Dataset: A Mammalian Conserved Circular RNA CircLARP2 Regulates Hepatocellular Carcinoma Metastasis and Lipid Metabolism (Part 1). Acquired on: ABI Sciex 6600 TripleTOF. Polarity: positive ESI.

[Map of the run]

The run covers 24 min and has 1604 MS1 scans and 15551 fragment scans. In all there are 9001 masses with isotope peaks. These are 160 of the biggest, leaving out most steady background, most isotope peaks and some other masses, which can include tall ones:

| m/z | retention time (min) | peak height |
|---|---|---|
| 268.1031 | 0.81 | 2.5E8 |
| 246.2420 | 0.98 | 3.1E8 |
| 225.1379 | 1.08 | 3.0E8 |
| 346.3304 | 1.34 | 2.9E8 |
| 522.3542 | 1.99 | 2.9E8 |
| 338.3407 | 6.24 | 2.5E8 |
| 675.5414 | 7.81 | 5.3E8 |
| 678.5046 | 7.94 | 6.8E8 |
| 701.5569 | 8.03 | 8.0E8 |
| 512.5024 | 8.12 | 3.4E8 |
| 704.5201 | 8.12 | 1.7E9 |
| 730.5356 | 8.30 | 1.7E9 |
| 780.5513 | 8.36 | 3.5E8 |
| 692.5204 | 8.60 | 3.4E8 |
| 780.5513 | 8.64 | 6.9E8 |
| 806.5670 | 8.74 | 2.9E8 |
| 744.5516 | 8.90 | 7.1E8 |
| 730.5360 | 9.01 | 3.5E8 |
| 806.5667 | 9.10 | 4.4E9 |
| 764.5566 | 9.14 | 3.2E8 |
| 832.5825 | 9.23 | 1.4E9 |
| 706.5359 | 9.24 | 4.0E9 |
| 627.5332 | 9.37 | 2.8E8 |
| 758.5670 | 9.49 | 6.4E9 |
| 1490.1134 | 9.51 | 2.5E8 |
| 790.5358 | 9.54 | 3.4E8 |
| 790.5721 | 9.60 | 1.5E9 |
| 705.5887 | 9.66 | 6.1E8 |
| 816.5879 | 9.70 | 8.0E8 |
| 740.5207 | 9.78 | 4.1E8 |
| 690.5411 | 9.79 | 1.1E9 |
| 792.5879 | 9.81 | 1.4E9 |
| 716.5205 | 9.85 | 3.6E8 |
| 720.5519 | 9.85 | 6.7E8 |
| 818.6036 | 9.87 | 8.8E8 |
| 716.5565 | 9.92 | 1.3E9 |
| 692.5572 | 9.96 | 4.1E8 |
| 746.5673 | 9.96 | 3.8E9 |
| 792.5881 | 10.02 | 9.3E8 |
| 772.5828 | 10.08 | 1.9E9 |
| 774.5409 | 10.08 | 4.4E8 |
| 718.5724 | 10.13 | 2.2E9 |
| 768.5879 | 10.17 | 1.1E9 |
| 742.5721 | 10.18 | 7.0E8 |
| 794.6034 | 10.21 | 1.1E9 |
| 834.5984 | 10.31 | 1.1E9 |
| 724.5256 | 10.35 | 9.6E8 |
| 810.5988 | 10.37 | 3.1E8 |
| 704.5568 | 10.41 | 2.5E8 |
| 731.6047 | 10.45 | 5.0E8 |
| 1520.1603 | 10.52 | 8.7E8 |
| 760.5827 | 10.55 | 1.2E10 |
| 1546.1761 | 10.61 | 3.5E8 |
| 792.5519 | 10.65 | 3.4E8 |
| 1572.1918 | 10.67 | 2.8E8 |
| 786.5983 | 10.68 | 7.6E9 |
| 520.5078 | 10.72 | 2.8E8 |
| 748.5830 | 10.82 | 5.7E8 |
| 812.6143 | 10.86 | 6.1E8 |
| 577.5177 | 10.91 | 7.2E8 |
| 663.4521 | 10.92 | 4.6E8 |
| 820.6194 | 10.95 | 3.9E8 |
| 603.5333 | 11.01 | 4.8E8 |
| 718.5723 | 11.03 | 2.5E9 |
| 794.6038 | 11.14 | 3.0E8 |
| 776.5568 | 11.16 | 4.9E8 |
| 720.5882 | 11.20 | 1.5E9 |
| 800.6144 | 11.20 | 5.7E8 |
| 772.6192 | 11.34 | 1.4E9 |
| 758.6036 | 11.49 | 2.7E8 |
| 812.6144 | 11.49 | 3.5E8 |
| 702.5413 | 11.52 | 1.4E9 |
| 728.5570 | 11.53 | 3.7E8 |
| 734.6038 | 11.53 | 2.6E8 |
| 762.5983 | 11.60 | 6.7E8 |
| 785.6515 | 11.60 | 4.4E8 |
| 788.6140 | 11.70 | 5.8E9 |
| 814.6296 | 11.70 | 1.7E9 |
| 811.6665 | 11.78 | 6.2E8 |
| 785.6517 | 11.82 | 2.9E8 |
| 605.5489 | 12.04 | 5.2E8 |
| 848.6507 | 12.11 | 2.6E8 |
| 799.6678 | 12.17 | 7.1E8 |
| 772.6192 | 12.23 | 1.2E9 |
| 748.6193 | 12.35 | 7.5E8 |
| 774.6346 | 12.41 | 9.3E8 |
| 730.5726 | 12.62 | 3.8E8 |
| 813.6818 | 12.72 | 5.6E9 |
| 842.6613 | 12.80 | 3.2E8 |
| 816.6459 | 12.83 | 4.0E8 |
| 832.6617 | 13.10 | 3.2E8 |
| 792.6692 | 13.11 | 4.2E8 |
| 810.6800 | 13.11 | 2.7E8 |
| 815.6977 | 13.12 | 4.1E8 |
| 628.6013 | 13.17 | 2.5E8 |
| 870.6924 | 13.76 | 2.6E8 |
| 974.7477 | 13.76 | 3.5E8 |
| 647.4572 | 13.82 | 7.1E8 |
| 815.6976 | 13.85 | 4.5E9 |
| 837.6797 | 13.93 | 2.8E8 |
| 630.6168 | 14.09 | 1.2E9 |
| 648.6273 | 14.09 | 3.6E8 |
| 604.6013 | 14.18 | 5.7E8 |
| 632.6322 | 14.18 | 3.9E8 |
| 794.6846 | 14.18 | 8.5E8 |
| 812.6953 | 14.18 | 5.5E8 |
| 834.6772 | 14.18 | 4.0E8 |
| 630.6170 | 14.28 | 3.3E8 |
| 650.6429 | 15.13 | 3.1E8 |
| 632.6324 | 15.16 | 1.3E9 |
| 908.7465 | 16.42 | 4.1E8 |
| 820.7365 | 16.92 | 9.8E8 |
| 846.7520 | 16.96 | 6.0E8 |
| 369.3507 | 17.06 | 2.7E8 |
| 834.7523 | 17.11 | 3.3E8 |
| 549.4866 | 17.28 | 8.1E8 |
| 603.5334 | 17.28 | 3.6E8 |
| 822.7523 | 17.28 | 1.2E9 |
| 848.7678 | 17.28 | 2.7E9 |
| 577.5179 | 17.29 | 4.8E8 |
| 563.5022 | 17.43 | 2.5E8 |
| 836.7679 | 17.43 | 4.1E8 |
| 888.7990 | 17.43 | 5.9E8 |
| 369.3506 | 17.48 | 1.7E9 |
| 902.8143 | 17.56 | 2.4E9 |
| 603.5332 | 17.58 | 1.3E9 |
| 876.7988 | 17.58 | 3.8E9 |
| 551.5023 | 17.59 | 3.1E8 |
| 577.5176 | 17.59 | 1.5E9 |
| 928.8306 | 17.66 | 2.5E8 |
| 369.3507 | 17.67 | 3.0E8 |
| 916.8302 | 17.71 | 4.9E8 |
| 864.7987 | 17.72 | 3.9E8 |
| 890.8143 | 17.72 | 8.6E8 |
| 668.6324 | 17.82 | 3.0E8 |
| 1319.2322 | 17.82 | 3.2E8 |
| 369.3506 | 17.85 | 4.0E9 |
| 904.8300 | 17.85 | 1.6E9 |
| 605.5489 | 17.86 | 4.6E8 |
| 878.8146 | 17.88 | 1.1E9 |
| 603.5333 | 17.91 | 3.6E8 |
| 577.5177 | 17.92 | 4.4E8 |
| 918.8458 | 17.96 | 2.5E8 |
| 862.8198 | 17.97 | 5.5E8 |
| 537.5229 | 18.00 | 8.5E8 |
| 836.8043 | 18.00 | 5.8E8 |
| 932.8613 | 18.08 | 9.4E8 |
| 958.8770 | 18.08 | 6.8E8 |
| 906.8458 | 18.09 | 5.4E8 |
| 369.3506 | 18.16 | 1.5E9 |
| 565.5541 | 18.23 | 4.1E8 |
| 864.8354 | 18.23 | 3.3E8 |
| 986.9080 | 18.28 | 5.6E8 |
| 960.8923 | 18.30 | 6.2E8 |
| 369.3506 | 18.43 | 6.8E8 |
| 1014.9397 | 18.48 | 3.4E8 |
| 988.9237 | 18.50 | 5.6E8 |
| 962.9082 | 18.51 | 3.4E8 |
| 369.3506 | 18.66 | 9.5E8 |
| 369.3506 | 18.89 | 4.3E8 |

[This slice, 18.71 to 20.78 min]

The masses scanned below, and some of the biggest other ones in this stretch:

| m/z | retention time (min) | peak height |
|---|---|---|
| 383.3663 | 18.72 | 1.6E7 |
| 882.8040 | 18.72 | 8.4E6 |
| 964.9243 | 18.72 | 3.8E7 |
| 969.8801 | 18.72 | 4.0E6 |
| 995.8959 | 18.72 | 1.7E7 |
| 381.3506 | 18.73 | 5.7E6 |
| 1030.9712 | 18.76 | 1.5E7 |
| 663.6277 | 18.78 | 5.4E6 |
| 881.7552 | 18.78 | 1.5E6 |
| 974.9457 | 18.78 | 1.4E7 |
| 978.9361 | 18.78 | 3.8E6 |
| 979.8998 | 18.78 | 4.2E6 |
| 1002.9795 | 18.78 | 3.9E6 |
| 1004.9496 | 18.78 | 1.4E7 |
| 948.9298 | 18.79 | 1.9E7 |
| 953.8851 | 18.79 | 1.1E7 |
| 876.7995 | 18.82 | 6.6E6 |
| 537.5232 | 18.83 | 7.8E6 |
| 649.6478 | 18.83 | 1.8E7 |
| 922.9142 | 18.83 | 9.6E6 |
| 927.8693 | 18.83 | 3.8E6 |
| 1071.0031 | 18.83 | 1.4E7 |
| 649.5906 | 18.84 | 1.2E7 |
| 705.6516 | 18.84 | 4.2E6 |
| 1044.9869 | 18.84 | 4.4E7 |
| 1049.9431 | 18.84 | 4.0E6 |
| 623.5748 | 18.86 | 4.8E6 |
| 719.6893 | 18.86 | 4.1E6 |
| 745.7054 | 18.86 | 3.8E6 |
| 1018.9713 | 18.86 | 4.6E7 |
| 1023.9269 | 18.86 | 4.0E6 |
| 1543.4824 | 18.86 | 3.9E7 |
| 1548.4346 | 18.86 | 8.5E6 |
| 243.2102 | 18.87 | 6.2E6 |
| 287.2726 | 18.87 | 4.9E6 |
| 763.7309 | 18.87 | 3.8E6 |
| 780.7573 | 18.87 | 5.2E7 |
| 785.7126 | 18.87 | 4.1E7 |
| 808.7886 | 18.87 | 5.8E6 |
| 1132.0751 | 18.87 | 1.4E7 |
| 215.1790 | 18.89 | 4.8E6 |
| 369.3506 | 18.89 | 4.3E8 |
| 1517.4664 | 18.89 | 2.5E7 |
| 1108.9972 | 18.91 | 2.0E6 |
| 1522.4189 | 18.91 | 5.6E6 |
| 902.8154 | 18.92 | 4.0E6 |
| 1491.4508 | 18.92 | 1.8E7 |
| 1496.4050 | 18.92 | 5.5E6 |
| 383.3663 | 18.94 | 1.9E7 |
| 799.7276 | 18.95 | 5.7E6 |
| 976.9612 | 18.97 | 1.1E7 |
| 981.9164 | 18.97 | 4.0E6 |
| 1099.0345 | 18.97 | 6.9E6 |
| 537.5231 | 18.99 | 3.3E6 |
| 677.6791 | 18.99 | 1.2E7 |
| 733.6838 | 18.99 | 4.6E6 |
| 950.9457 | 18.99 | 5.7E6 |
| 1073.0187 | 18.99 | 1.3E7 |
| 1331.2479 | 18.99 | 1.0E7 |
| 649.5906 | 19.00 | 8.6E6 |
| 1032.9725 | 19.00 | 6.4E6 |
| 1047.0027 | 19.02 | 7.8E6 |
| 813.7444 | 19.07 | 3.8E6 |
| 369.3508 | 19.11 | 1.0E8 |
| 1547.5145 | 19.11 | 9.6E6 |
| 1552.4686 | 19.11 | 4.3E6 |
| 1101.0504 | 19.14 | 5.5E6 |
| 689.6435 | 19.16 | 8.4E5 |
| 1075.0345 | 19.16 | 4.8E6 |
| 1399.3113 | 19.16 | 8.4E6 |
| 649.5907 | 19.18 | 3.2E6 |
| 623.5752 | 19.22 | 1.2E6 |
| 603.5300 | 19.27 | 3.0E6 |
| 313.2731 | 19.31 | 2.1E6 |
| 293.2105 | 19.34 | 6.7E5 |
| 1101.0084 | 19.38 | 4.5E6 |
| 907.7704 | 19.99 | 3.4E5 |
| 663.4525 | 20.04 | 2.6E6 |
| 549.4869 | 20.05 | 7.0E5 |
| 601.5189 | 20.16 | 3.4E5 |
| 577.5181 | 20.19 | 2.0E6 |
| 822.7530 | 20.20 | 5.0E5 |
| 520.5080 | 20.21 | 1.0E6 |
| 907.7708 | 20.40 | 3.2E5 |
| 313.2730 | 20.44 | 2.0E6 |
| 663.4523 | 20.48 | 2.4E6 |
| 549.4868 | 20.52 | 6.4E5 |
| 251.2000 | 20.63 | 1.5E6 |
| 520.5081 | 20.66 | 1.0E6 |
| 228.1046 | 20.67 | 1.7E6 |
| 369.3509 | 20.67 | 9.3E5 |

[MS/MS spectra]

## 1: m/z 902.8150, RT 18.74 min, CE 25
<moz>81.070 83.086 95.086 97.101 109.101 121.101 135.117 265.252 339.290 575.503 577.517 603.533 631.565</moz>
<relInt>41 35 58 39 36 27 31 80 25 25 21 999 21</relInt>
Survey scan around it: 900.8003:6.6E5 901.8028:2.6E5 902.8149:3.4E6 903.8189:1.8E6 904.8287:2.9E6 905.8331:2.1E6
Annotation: [M+NH4]+ of TG 54:3, C57H104O6 (rule-based lipid annotation).
Annotated peaks: 81.070 C6H9+; 95.086 C7H11+

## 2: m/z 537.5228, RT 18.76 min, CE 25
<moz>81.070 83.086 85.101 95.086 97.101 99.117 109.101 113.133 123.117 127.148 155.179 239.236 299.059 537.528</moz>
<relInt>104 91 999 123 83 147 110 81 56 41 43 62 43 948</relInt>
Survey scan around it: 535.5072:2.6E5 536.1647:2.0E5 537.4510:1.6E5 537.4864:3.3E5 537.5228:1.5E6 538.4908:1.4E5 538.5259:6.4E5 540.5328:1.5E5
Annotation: Formula only (level 4): ion C35H69O3+; adduct uncertain.
Annotated peaks: 81.070 C6H9+; 83.086 C6H11+; 85.101 C6H13+; 95.086 C7H11+; 97.101 C7H13+; 99.117 C7H15+; 109.101 C8H13+; 113.133 C8H17+; 123.117 C9H15+; 127.148 C9H19+; 155.179 C11H23+; 239.236 C16H31O+; 537.528 precursor

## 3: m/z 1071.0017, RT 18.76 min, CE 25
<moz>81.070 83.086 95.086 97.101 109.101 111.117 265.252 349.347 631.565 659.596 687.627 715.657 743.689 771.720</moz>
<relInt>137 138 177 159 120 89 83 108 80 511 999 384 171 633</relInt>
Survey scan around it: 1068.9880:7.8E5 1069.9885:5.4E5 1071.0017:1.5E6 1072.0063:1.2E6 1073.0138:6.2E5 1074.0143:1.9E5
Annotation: C69H132NO6+; most likely C69H128O6 as [M+NH4]+. No structure assigned. Class: Glycerolipids.
Annotated peaks: 81.070 C6H9+; 83.086 C6H11+; 95.086 C7H11+; 97.101 C7H13+; 109.101 C8H13+; 111.117 C8H15+; 265.252 C18H33O+; 349.347 C24H45O+; 631.565 C41H75O4+; 659.596 C43H79O4+; 687.627 C45H83O4+

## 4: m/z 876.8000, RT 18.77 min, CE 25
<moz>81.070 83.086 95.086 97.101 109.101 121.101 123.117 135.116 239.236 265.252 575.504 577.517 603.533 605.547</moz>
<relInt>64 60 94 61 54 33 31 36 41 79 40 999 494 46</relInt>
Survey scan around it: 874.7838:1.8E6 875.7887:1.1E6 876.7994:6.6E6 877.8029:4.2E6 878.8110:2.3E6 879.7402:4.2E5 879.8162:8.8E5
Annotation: triacylglycerol; TG 52:2; C55H102O6; [M+NH4]+.
Annotated peaks: 81.070 C6H9+; 83.086 C6H11+; 95.086 C7H11+; 97.101 C7H13+; 109.101 C8H13+; 265.252 C18H33O+; 603.533 C39H71O4+

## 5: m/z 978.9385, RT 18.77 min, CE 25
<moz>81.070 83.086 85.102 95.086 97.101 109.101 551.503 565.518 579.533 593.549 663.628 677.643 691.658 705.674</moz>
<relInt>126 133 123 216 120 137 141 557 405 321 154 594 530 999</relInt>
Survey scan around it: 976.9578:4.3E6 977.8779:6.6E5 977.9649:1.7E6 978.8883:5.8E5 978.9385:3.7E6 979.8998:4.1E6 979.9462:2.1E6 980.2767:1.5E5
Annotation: [M+NH4]+ of TG 59:0, C62H120O6 (rule-based lipid annotation). Only the total of carbons and double bonds is known.
Annotated peaks: 81.070 C6H9+; 83.086 C6H11+; 85.102 C6H13+; 95.086 C7H11+; 97.101 C7H13+; 109.101 C8H13+; 551.503 C35H67O4+; 565.518 C36H69O4+; 579.533 C37H71O4+; 593.549 C38H73O4+; 663.628 C43H83O4+; 677.643 C44H85O4+; 705.674 C46H89O4+

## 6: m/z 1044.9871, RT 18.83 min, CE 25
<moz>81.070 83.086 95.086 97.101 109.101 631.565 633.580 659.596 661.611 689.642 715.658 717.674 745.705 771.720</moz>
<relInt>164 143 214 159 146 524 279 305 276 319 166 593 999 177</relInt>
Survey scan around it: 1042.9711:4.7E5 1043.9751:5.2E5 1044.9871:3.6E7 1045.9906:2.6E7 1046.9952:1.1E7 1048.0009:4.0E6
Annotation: The ion is C67H130NO6+. Class: Glycerolipids.
Annotated peaks: 81.070 C6H9+; 83.086 C6H11+; 95.086 C7H11+; 97.101 C7H13+; 109.101 C8H13+; 631.565 C41H75O4+; 633.580 C41H77O4+; 659.596 C43H79O4+; 715.658 C47H87O4+; 717.674 C47H89O4+

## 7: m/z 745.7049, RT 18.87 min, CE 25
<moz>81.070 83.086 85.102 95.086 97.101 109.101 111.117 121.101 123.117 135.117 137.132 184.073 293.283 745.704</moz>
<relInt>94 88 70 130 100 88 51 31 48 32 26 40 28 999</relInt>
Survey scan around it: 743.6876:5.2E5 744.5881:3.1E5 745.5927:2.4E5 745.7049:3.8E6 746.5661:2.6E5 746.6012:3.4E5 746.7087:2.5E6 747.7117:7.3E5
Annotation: Formula only (level 4): ion C49H93O4+; adduct uncertain.
Annotated peaks: 81.070 C6H9+; 83.086 C6H11+; 85.102 C6H13+; 95.086 C7H11+; 97.101 C7H13+; 109.101 C8H13+; 111.117 C8H15+; 121.101 C9H13+; 123.117 C9H15+; 135.117 C10H15+; 137.132 C10H17+; 745.704 precursor

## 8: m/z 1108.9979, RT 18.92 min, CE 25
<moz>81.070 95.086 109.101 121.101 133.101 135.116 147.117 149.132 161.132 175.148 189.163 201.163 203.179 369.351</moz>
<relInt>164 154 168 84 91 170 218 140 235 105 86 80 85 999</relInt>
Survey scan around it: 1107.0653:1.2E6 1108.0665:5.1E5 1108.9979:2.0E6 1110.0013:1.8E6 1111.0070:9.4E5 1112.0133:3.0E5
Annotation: Low-mass fragments fit 161.132 C12H17+, 147.117 C11H15+, 121.101 C9H13+, 109.101 C8H13+, 95.086 C7H11+, 81.070 C6H9+. No formula scored well. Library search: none.

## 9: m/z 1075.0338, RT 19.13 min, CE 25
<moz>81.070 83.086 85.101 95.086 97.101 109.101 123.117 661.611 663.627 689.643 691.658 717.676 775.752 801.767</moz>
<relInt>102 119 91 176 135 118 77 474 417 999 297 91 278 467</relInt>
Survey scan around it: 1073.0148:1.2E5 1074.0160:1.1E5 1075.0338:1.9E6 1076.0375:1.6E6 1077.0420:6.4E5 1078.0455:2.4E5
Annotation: Ion formula probably C69H136NO6+.
Annotated peaks: 81.070 C6H9+; 83.086 C6H11+; 85.101 C6H13+; 95.086 C7H11+; 97.101 C7H13+; 109.101 C8H13+; 123.117 C9H15+; 661.611 C43H81O4+; 663.627 C43H83O4+; 689.643 C45H85O4+; 691.658 C45H87O4+; 717.676 C47H89O4+; 775.752 C51H99O4+

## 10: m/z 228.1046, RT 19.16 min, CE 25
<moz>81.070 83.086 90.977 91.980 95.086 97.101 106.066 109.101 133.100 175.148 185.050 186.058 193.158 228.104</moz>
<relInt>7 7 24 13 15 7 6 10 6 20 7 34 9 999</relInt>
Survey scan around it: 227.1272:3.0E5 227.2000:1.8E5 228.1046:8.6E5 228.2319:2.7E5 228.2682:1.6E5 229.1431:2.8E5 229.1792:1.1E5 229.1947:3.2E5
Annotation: Mass differences fit C3H6 to 186.058. Low-mass fragments fit 109.101 C8H13+, 106.066 C7H8N+, 97.101 C7H13+, 95.086 C7H11+, 83.086 C6H11+, 81.070 C6H9+. No formula scored well. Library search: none.

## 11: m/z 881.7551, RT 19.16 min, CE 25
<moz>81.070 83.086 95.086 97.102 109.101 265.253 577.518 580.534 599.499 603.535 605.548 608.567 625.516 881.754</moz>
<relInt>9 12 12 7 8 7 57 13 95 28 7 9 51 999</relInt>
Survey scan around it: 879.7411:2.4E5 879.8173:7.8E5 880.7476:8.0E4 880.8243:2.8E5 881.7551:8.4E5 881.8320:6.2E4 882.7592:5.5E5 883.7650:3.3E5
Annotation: The ion is C55H102NaO6+. Class: Glycerolipids.
Annotated peaks: 81.070 C6H9+; 83.086 C6H11+; 95.086 C7H11+; 97.102 C7H13+; 109.101 C8H13+; 265.253 C18H33O+; 603.535 C39H71O4+; 605.548 C37H74NaO4+; 625.516 C39H70NaO4+; 881.754 precursor

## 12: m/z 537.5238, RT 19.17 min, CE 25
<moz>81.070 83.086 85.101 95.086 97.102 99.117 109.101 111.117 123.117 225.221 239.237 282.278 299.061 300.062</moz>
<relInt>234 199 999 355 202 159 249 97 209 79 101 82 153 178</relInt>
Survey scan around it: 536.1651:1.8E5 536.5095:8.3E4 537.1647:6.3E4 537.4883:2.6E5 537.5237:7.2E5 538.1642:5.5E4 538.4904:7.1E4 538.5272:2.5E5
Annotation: Candidate ion formulas, none certain: C35H69O3+ 0.77. If right, neutral C35H68O3, [M+H]+. If C35H69O3+: fragments: 239.237 C16H31O+, 225.221 C15H29O+, 123.117 C9H15+, 111.117 C8H15+, 109.101 C8H13+, 99.117 C7H15+, 97.102 C7H13+, 95.086 C7H11+, 85.101 C6H13+, 83.086 C6H11+, 81.070 C6H9+. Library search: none.

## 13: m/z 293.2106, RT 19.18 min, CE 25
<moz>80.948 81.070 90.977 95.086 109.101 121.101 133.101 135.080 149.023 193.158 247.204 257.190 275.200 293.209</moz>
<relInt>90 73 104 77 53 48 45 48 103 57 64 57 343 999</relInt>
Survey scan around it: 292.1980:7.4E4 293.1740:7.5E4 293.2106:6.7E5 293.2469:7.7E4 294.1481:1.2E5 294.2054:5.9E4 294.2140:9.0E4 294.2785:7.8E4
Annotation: Mass differences fit 2 H2O to 257.190. Low-mass fragments fit 121.101 C9H13+, 95.086 C7H11+, 81.070 C6H9+. No formula scored well. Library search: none.

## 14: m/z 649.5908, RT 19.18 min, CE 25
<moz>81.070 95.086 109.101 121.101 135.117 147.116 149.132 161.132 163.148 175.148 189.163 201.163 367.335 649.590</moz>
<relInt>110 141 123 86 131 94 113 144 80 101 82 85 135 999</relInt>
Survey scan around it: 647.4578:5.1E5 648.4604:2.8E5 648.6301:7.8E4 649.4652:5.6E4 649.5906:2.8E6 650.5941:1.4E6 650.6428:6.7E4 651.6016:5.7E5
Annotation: C45H77O2+; most likely C45H76O2 as [M+H]+. No structure assigned.
Annotated peaks: 81.070 C6H9+; 95.086 C7H11+; 109.101 C8H13+; 121.101 C9H13+; 135.117 C10H15+; 147.116 C11H15+; 149.132 C11H17+; 161.132 C12H17+; 163.148 C12H19+; 175.148 C13H19+; 189.163 C14H21+; 201.163 C15H21+; 649.590 precursor

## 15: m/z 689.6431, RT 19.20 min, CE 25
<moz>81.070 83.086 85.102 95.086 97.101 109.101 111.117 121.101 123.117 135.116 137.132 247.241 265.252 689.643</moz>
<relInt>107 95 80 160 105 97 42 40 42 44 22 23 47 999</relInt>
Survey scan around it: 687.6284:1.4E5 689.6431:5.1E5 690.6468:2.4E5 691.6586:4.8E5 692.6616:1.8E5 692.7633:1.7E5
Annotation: Elutes with scan 9, which has this ion among its fragments, so it may be a piece formed before the scan. Without that clue: Ion formula probably C45H85O4+.
Annotated peaks: 81.070 C6H9+; 83.086 C6H11+; 85.102 C6H13+; 95.086 C7H11+; 97.101 C7H13+; 109.101 C8H13+; 111.117 C8H15+; 121.101 C9H13+; 123.117 C9H15+; 135.116 C10H15+; 137.132 C10H17+; 247.241 C18H31+; 689.643 precursor

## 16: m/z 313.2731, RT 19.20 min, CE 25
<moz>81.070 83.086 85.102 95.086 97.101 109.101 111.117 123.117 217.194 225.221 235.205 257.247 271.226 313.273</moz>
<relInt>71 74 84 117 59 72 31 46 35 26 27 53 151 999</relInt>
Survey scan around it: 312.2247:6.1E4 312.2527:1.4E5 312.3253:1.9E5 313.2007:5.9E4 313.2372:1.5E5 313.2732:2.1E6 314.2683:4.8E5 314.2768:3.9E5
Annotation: Likely the lipid MG 16:0 (C19H38O4, [M+H-H2O]+).
Annotated peaks: 81.070 C6H9+; 83.086 C6H11+; 85.102 C6H13+; 95.086 C7H11+; 97.101 C7H13+; 109.101 C8H13+; 111.117 C8H15+; 123.117 C9H15+; 217.194 C16H25+; 225.221 C15H29O+ loss of C4H8O2; 235.205 C16H27O+; 257.247 C16H33O2+ loss of C3H4O; 271.226 C16H31O3+ loss of C3H6; 313.273 precursor

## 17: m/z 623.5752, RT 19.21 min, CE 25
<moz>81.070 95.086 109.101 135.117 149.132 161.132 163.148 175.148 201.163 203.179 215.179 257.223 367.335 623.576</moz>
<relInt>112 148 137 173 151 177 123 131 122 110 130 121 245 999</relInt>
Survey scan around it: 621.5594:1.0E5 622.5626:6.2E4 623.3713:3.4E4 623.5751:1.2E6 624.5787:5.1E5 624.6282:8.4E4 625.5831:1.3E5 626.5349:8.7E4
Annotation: Ion formula probably C43H75O2+.
Annotated peaks: 81.070 C6H9+; 95.086 C7H11+; 109.101 C8H13+; 135.117 C10H15+; 149.132 C11H17+; 161.132 C12H17+; 163.148 C12H19+; 175.148 C13H19+; 201.163 C15H21+; 203.179 C15H23+; 215.179 C16H23+; 367.335 C27H43+; 623.576 precursor
Structure candidates for C43H74O2 [M+H]+, most likely first: CCCCCCCCCCCCCCCC(=O)OC1CCC2(C)C(=CCC3C2CCC2(C)C(C(C)CCC=C(C)C)CCC32)C1 17%; none of these 83%

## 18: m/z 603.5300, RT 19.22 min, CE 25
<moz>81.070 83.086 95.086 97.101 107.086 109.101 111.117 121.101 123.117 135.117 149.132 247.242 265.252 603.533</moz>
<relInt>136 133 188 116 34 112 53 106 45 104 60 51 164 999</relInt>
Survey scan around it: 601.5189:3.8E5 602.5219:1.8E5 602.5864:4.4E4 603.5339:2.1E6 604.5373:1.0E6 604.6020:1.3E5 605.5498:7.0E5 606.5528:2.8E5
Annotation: Low-mass fragments fit 149.132 C11H17+, 135.117 C10H15+, 123.117 C9H15+, 121.101 C9H13+, 111.117 C8H15+, 109.101 C8H13+, 107.086 C8H11+, 97.101 C7H13+, 95.086 C7H11+, 83.086 C6H11+, 81.070 C6H9+. No formula scored well. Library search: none.

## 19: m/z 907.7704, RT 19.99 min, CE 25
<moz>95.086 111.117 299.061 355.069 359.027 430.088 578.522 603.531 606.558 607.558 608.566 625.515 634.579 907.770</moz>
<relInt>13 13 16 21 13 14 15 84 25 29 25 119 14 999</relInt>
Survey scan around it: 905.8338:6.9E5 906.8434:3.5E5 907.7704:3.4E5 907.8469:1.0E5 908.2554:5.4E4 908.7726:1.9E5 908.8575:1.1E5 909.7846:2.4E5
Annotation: The ion is C57H104NaO6+. This ion alone may not settle the call.

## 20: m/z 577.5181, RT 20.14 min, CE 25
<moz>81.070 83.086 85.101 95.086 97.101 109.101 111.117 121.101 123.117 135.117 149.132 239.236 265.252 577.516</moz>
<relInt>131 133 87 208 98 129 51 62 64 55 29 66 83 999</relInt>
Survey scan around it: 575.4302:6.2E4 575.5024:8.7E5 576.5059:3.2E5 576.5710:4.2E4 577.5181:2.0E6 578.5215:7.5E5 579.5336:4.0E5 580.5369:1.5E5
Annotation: The ion is C37H69O4+. Class: Glycerolipids.
Annotated peaks: 81.070 C6H9+; 83.086 C6H11+; 85.101 C6H13+; 95.086 C7H11+; 97.101 C7H13+; 109.101 C8H13+; 111.117 C8H15+; 121.101 C9H13+; 123.117 C9H15+; 135.117 C10H15+; 149.132 C11H17+; 239.236 C16H31O+; 577.516 precursor

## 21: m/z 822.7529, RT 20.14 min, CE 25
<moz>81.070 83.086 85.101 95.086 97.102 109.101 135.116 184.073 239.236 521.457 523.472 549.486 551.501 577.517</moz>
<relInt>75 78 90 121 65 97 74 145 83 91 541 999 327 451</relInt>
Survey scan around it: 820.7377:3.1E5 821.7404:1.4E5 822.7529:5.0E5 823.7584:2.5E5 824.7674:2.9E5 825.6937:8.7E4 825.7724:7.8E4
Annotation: Lipid: TG 48:1 (C51H96O6, [M+NH4]+).
Annotated peaks: 81.070 C6H9+; 83.086 C6H11+; 85.101 C6H13+; 95.086 C7H11+; 97.102 C7H13+; 109.101 C8H13+; 135.116 C10H15+; 521.457 C33H61O4+; 523.472 C33H63O4+

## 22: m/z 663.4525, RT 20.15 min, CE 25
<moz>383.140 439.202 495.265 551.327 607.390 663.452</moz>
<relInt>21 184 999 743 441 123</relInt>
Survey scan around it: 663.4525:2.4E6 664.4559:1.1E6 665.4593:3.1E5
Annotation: Level 2: Tris(2,4-di-tert-butylphenyl)phosphate | C42H63O4P | [M+H]+ | CC(C)(C)c1ccc(OP(=O)(Oc2ccc(C(C)(C)C)cc2C(C)(C)C)Oc2ccc(C(C)(C)C)cc2C(C)(C)C)c(C(C)(C)C)c1. Belongs to Organic acids and derivatives > Organic phosphoric acids and derivatives.
Annotated peaks: 383.140 C22H24O4P+; 495.265 C30H40O4P+; 607.390 C38H56O4P+ loss of C4H8; 663.452 precursor

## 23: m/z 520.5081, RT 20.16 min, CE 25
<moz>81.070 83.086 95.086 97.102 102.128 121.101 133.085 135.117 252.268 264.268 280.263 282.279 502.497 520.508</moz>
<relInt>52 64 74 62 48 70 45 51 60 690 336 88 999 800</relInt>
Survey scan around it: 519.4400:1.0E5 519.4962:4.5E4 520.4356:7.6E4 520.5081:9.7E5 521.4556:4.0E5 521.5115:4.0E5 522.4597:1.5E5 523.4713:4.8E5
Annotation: Lipid: Cer 18:1;O2/16:0 (C34H67NO3, [M+H-H2O]+).
Annotated peaks: 81.070 C6H9+; 83.086 C6H11+; 95.086 C7H11+; 97.102 C7H13+; 102.128 C6H16N+; 121.101 C9H13+; 135.117 C10H15+; 264.268 C18H34N+; 282.279 C18H36NO+; 502.497 C34H64NO+ loss of H2O; 520.508 precursor

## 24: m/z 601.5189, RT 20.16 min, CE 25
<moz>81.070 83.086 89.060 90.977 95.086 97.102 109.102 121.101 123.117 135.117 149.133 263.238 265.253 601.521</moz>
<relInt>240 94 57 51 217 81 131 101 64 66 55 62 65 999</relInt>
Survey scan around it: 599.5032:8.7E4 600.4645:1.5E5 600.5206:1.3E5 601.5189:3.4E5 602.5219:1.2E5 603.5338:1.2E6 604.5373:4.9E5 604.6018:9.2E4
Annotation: C39H69O4+; most likely C39H70O5 as [M+H-H2O]+. No structure assigned. Class: Glycerolipids.
Annotated peaks: 81.070 C6H9+; 83.086 C6H11+; 95.086 C7H11+; 97.102 C7H13+; 109.102 C8H13+; 121.101 C9H13+; 123.117 C9H15+; 135.117 C10H15+; 149.133 C11H17+; 263.238 C18H31O+; 265.253 C18H33O+; 601.521 precursor

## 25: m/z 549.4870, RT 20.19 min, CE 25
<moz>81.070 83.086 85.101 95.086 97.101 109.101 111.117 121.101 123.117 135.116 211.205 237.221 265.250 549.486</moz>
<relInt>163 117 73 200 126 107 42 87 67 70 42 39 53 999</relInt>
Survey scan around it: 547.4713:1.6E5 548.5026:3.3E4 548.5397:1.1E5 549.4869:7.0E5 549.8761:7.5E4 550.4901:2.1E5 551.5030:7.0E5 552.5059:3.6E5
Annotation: The ion is C35H65O4+. Class: Glycerolipids.
Annotated peaks: 81.070 C6H9+; 83.086 C6H11+; 85.101 C6H13+; 95.086 C7H11+; 97.101 C7H13+; 109.101 C8H13+; 111.117 C8H15+; 121.101 C9H13+; 123.117 C9H15+; 135.116 C10H15+; 211.205 C14H27O+; 237.221 C16H29O+; 549.486 precursor

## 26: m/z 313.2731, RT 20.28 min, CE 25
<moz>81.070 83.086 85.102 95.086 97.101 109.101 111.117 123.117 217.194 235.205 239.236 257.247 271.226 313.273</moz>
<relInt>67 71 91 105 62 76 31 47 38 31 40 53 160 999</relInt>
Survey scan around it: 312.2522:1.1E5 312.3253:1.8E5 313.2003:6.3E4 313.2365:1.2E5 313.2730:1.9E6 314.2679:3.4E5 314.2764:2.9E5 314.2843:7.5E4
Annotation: The ion is C19H37O3+.
Annotated peaks: 81.070 C6H9+; 83.086 C6H11+; 85.102 C6H13+; 95.086 C7H11+; 97.101 C7H13+; 109.101 C8H13+; 111.117 C8H15+; 123.117 C9H15+; 217.194 C16H25+; 239.236 C16H31O+ loss of C3H6O2; 257.247 C16H33O2+ loss of C3H4O; 313.273 precursor

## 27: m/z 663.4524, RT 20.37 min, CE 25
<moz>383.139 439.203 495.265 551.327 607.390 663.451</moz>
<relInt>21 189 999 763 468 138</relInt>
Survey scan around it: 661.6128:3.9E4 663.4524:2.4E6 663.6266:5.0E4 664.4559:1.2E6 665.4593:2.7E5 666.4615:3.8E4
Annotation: [M+H]+ of C42H63O4P; best candidate, uncertain: Tris(2,4-di-tert-butylphenyl)phosphate, CC(C)(C)c1ccc(OP(=O)(Oc2ccc(C(C)(C)C)cc2C(C)(C)C)Oc2ccc(C(C)(C)C)cc2C(C)(C)C)c(C(C)(C)C)c1.

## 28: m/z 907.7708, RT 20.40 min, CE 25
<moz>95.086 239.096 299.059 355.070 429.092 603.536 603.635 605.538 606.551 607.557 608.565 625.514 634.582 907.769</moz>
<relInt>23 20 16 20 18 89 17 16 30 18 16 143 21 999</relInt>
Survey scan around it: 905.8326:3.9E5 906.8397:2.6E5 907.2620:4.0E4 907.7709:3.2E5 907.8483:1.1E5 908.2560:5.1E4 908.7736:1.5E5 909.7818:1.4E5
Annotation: Ion formula probably C57H104NaO6+.

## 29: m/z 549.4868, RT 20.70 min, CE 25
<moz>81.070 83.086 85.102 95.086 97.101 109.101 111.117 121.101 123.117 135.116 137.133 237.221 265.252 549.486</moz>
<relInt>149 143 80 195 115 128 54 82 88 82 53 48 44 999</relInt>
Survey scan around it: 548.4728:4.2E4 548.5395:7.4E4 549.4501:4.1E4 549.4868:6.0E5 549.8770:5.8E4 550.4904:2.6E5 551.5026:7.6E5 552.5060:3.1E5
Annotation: The ion is C35H65O4+. Class: Glycerolipids.
Annotated peaks: 81.070 C6H9+; 83.086 C6H11+; 85.102 C6H13+; 95.086 C7H11+; 97.101 C7H13+; 109.101 C8H13+; 111.117 C8H15+; 121.101 C9H13+; 123.117 C9H15+; 135.116 C10H15+; 137.133 C10H17+; 237.221 C16H29O+; 265.252 C18H33O+; 549.486 precursor

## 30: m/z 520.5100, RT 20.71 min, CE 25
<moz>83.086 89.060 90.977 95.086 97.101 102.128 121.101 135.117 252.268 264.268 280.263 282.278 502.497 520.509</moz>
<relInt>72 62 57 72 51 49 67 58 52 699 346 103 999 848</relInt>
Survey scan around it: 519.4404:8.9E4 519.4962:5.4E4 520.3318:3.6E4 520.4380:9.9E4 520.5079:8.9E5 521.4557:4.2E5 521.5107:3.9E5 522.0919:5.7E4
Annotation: C34H66NO2+; most likely C34H67NO3 as [M+H-H2O]+. No structure assigned. Class: Sphingolipids.
Annotated peaks: 83.086 C6H11+; 95.086 C7H11+; 97.101 C7H13+; 102.128 C6H16N+; 121.101 C9H13+; 135.117 C10H15+; 252.268 C17H34N+; 264.268 C18H34N+; 280.263 C18H34NO+; 502.497 C34H64NO+ loss of H2O; 520.509 precursor

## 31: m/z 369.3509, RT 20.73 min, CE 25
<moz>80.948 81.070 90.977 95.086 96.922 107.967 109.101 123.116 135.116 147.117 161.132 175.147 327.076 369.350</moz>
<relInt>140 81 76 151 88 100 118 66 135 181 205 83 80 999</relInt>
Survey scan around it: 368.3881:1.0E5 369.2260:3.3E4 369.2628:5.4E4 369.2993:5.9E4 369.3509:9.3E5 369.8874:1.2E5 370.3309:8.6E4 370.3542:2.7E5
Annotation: The ion is C27H45+. Class: Steroids and steroid derivatives.
Annotated peaks: 81.070 C6H9+; 95.086 C7H11+; 109.101 C8H13+; 123.116 C9H15+; 135.116 C10H15+; 147.117 C11H15+; 161.132 C12H17+; 175.147 C13H19+; 369.350 precursor
Structure candidates, most likely first: 5-beta-cholestan-3-beta,6-beta-diol, CC(C)CCCC(C)C1CCC2C3CC(O)C4CC(O)CCC4(C)C3CCC12C as [M+H-2H2O]+ 7%; Cholesterol, CC(C)CCCC(C)C1CCC2C3CC=C4CC(O)CCC4(C)C3CCC12C as [M+H-H2O]+ 5%; none of these 88%

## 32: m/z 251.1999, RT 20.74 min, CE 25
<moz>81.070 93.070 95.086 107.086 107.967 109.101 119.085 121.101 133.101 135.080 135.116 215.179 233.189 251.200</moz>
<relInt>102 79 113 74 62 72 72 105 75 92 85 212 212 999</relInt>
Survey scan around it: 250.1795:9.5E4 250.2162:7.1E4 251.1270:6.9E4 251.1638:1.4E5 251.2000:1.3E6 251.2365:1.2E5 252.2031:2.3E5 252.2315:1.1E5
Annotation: The ion is C16H27O2+.
Annotated peaks: 81.070 C6H9+; 93.070 C7H9+; 95.086 C7H11+; 107.086 C8H11+; 109.101 C8H13+; 119.085 C9H11+; 121.101 C9H13+; 133.101 C10H13+; 135.080 C9H11O+; 135.116 C10H15+; 215.179 C16H23+ loss of 2 H2O; 233.189 C16H25O+ loss of H2O; 251.200 precursor

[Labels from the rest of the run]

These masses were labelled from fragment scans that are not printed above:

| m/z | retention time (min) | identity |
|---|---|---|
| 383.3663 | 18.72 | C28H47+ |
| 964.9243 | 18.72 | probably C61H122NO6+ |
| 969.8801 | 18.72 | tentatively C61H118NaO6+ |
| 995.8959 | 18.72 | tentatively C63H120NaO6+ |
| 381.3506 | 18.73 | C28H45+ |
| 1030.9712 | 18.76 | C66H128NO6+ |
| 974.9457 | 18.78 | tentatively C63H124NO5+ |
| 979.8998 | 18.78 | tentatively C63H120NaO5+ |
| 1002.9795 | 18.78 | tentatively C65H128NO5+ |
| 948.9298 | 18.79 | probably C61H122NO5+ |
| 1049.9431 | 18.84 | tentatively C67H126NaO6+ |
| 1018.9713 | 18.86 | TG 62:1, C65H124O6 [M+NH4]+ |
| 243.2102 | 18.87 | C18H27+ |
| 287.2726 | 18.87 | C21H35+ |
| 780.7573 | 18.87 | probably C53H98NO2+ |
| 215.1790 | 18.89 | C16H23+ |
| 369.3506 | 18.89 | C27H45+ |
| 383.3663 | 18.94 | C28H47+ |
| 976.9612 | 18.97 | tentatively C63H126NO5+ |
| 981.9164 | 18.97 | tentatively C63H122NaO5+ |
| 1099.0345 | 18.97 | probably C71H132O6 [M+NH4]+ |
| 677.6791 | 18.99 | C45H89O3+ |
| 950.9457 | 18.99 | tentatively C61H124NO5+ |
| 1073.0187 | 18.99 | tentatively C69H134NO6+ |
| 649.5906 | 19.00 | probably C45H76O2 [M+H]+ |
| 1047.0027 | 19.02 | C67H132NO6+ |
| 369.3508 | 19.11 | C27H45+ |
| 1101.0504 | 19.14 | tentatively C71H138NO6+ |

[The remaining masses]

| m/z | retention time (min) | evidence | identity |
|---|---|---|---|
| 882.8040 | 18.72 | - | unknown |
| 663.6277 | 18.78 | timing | probably an in-source fragment of the molecule that gives 978.9361 (TG 59:0) |
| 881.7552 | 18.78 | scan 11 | C55H102NaO6+ |
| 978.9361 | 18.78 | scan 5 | TG 59:0, C62H120O6 [M+NH4]+ |
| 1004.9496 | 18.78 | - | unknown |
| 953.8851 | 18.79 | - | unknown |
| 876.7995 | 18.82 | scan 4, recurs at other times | TG 52:2, C55H102O6 [M+NH4]+ (perhaps background, or a peak's tail) |
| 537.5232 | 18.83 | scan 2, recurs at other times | C35H69O3+ (perhaps background, or a peak's tail) |
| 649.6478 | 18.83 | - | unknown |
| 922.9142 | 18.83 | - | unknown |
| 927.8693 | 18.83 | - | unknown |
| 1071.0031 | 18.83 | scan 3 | probably C69H128O6 [M+NH4]+ |
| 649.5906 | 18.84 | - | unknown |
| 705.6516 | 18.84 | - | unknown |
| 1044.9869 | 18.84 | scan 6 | C67H130NO6+ |
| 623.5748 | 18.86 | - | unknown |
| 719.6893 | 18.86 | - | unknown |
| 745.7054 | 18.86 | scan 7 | C49H93O4+ |
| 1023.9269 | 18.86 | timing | probably [M+Na]+ of the molecule that gives 1018.9713 (TG 62:1) |
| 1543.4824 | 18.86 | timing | probably [2M+NH4]+ of the molecule that gives 780.7573 (C53H94O2) |
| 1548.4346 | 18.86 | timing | probably [2M+Na]+ of the molecule that gives 780.7573 (C53H94O2) |
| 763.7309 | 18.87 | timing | probably [M+H]+ of the molecule that gives 780.7573 (C53H94O2) |
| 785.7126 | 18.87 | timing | probably [M+Na]+ of the molecule that gives 780.7573 (C53H94O2) |
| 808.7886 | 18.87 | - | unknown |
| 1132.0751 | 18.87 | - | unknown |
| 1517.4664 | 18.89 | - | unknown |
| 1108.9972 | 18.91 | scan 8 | unknown |
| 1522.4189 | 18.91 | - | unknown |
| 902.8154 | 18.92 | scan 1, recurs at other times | TG 54:3, C57H104O6 [M+NH4]+ (perhaps background, or a peak's tail) |
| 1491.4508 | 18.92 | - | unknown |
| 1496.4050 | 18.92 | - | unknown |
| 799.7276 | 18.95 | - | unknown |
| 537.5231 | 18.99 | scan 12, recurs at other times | unknown (perhaps background, or a peak's tail) |
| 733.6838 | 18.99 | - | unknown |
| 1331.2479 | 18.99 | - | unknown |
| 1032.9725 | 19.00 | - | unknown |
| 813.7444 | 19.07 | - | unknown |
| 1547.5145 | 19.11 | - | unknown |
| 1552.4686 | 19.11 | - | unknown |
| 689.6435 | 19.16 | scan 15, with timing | C45H85O4+, probably an in-source fragment of the molecule that gives 1075.0345 (tentatively C69H136NO6+) |
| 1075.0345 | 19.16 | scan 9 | tentatively C69H136NO6+ |
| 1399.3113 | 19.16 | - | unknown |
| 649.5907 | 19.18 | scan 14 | probably C45H76O2 [M+H]+ |
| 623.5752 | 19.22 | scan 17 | tentatively C43H75O2+ |
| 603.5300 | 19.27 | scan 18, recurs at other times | unknown (perhaps background, or a peak's tail) |
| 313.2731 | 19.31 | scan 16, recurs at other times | likely MG 16:0, C19H38O4 [M+H-H2O]+ (perhaps background, or a peak's tail) |
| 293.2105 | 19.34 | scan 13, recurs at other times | unknown (perhaps background, or a peak's tail) |
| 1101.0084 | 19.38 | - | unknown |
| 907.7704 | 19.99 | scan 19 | probably C57H104NaO6+ |
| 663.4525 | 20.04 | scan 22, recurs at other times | putatively Tris(2,4-di-tert-butylphenyl)phosphate, C42H63O4P [M+H]+, usually a lab contaminant (perhaps background, or a peak's tail) |
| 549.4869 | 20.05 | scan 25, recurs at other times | C35H65O4+ (perhaps background, or a peak's tail) |
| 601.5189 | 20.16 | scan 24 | probably C39H70O5 [M+H-H2O]+ |
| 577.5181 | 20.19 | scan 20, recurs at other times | C37H69O4+ (perhaps background, or a peak's tail) |
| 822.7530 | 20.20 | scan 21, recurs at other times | TG 48:1, C51H96O6 [M+NH4]+ (perhaps background, or a peak's tail) |
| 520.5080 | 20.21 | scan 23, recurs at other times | Cer 18:1;O2/16:0, C34H67NO3 [M+H-H2O]+ (perhaps background, or a peak's tail) |
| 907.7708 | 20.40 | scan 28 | tentatively C57H104NaO6+ |
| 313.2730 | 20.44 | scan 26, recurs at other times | C19H37O3+ (perhaps background, or a peak's tail) |
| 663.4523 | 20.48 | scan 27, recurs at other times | tentatively Tris(2,4-di-tert-butylphenyl)phosphate, C42H63O4P [M+H]+, usually a lab contaminant (perhaps background, or a peak's tail) |
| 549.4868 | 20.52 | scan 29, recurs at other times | C35H65O4+ (perhaps background, or a peak's tail) |
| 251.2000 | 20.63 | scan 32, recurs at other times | C16H27O2+ (perhaps background, or a peak's tail) |
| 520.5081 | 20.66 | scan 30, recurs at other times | probably C34H67NO3 [M+H-H2O]+ (perhaps background, or a peak's tail) |
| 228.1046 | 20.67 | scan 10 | unknown |
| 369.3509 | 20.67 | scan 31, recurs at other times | C27H45+ (perhaps background, or a peak's tail) |

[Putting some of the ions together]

- At 18.78 min, 2 masses probably come from one molecule, TG 59:0 (C62H120O6): 978.9361 [M+NH4]+ and 663.6277 fragment.
- At 18.86 min, 2 masses probably come from one molecule, TG 62:1 (C65H124O6): 1018.9713 [M+NH4]+ and 1023.9269 [M+Na]+.
- At 18.87 min, 5 masses probably come from one molecule, C53H94O2: 780.7573 [M+NH4]+, 763.7309 [M+H]+, 785.7126 [M+Na]+, 1548.4346 [2M+Na]+ and 1543.4824 [2M+NH4]+.